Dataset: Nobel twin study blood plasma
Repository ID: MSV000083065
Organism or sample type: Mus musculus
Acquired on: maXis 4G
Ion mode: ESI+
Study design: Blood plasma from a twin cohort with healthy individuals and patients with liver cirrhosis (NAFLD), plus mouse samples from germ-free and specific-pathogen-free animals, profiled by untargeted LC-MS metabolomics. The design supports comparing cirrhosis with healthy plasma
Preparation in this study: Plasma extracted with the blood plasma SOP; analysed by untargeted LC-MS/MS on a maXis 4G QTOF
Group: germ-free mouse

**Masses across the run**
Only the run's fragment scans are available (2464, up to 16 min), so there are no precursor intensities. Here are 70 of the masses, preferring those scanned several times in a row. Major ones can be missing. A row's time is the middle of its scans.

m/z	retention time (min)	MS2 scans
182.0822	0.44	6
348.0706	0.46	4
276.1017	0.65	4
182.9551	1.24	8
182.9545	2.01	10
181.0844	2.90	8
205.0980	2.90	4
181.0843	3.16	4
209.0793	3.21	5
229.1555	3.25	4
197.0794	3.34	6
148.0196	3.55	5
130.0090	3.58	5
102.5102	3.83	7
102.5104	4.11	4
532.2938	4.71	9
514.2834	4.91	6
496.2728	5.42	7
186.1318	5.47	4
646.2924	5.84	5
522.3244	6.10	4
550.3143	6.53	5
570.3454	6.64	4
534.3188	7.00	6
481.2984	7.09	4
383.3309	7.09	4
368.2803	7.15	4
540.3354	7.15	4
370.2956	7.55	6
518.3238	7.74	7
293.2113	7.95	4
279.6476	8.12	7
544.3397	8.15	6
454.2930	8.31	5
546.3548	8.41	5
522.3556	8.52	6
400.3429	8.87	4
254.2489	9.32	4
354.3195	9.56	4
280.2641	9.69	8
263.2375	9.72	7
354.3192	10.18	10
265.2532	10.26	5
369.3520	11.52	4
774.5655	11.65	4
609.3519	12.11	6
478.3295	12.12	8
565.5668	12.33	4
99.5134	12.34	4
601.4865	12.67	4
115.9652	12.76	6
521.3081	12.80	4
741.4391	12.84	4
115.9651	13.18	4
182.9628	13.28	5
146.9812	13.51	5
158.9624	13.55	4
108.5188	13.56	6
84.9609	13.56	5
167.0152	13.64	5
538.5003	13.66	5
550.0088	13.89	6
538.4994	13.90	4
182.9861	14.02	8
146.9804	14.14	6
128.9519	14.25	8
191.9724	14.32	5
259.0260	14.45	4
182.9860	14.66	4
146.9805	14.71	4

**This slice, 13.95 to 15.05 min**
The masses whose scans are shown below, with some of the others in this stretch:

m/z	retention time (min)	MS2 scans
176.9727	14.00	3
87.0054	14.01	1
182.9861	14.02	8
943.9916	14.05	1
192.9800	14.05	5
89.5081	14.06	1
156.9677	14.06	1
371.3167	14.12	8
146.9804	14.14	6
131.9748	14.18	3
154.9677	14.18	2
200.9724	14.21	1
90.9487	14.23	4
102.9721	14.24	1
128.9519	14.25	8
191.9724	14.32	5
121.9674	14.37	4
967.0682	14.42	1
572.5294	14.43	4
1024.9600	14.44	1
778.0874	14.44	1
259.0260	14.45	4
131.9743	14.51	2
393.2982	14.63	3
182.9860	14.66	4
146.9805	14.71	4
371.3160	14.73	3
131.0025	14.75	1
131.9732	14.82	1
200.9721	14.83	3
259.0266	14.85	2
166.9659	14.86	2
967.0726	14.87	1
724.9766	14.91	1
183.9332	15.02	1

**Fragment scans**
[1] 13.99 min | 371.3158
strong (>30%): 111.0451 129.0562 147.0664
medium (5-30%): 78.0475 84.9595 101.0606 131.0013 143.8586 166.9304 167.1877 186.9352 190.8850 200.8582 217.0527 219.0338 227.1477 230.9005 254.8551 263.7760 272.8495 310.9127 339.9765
The ion is C22H43O4+. (p = 0.96).
Assigned peaks:
  147.0664 C6H11O4+
  129.0562 C6H9O3+
  111.0451 C6H7O2+
  101.0606 C5H9O2+
  78.0475 C6H6+•

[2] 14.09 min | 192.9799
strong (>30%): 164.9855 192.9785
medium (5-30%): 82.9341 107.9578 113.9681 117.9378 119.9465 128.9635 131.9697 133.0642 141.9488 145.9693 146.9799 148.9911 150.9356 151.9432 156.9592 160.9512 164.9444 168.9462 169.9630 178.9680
Neutral losses: CO to 164.9855, CO2 to 148.9911, CH2O2 + H2O to 128.9635. No formula scored well. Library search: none.

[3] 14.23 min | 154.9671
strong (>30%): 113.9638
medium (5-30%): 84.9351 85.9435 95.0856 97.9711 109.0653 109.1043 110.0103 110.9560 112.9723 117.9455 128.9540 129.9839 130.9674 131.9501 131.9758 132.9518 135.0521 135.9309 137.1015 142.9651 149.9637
Likely inorganic or metal-containing ion. (p = 0.65)

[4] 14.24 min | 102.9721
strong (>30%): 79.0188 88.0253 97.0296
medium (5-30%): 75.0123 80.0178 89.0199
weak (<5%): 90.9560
No formula scored well. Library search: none.

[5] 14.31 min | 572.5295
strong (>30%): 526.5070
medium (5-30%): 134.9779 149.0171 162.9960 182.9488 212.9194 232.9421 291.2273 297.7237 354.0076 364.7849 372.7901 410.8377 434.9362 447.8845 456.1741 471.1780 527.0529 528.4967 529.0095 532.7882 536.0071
Likely inorganic or metal-containing ion. (p = 0.65)

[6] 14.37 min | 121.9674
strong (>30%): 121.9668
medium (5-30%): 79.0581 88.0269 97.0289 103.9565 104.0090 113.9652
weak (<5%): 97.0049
Likely inorganic or metal-containing ion. (p = 0.80)

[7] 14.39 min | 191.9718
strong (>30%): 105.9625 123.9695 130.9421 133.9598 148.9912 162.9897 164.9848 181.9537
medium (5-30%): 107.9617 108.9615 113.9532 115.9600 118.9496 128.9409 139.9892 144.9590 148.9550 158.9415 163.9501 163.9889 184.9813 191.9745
Likely inorganic or metal-containing ion. (p = 0.65)

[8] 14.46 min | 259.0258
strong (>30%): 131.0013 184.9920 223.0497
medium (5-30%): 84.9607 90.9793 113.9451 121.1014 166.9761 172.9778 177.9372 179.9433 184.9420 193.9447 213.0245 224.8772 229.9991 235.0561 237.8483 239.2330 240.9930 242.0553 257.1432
Neutral losses: HCl to 223.0497. No formula scored well. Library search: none.

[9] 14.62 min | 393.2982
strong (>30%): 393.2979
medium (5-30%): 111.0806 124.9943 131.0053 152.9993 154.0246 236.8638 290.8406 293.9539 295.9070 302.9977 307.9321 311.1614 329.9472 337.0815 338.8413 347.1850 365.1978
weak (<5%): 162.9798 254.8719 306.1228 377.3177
Best ion formula, uncertain: C22H42NaO4+. This ion alone may not settle the call.

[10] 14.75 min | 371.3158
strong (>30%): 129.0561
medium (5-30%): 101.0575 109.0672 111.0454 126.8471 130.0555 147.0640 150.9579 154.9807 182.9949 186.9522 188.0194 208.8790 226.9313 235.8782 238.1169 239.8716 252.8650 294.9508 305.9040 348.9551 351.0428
The ion is C22H43O4+. (p = 0.94).
Assigned peaks:
  129.0561 C6H9O3+
  111.0454 C6H7O2+

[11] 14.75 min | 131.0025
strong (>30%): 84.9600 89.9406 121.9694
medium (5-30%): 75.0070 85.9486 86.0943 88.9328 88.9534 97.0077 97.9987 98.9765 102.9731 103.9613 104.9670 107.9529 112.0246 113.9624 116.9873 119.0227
Likely inorganic or metal-containing ion. (p = 0.65)

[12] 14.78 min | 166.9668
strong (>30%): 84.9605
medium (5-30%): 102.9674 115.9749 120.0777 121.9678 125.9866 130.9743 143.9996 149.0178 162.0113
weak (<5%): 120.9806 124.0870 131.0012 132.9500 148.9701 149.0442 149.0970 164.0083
Likely inorganic or metal-containing ion. (p = 0.80)

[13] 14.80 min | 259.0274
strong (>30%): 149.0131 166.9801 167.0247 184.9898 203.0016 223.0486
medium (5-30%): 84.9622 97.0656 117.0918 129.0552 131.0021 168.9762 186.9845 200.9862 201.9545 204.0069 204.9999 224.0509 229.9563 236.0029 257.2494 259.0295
No formula scored well. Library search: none.

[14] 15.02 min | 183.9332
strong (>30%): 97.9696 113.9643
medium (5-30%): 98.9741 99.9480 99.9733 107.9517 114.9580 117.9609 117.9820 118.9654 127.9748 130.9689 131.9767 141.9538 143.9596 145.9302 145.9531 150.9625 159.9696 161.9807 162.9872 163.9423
Likely inorganic or metal-containing ion. (p = 0.65)

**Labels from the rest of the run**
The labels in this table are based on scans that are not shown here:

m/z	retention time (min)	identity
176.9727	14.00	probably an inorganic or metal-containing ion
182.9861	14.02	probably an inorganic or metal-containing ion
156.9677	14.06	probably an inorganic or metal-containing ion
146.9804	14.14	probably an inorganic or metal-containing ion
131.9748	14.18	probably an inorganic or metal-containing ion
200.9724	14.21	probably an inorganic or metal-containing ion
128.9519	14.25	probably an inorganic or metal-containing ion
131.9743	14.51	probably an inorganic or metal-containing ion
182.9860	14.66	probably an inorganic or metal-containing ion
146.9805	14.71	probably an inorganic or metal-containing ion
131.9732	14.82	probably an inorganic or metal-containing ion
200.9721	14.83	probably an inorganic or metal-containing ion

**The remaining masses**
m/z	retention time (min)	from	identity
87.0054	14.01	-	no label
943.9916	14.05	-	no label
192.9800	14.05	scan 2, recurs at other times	no label (perhaps background, or a peak's tail)
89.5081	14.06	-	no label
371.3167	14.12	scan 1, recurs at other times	C22H43O4+ (perhaps background, or a peak's tail)
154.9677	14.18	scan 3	probably an inorganic or metal-containing ion
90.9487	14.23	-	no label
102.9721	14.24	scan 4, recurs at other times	no label (perhaps background, or a peak's tail)
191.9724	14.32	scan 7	probably an inorganic or metal-containing ion
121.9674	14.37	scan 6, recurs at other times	probably an inorganic or metal-containing ion (perhaps background, or a peak's tail)
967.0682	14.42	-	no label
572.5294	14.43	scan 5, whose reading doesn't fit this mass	no label
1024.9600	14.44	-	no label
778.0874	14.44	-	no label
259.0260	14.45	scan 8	no label
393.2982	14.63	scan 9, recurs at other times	tentatively C22H42NaO4+ (perhaps background, or a peak's tail)
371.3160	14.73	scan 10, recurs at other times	C22H43O4+ (perhaps background, or a peak's tail)
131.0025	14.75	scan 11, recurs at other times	probably an inorganic or metal-containing ion (perhaps background, or a peak's tail)
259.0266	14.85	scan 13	no label
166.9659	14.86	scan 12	probably an inorganic or metal-containing ion
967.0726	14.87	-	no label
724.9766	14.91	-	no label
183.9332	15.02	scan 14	probably an inorganic or metal-containing ion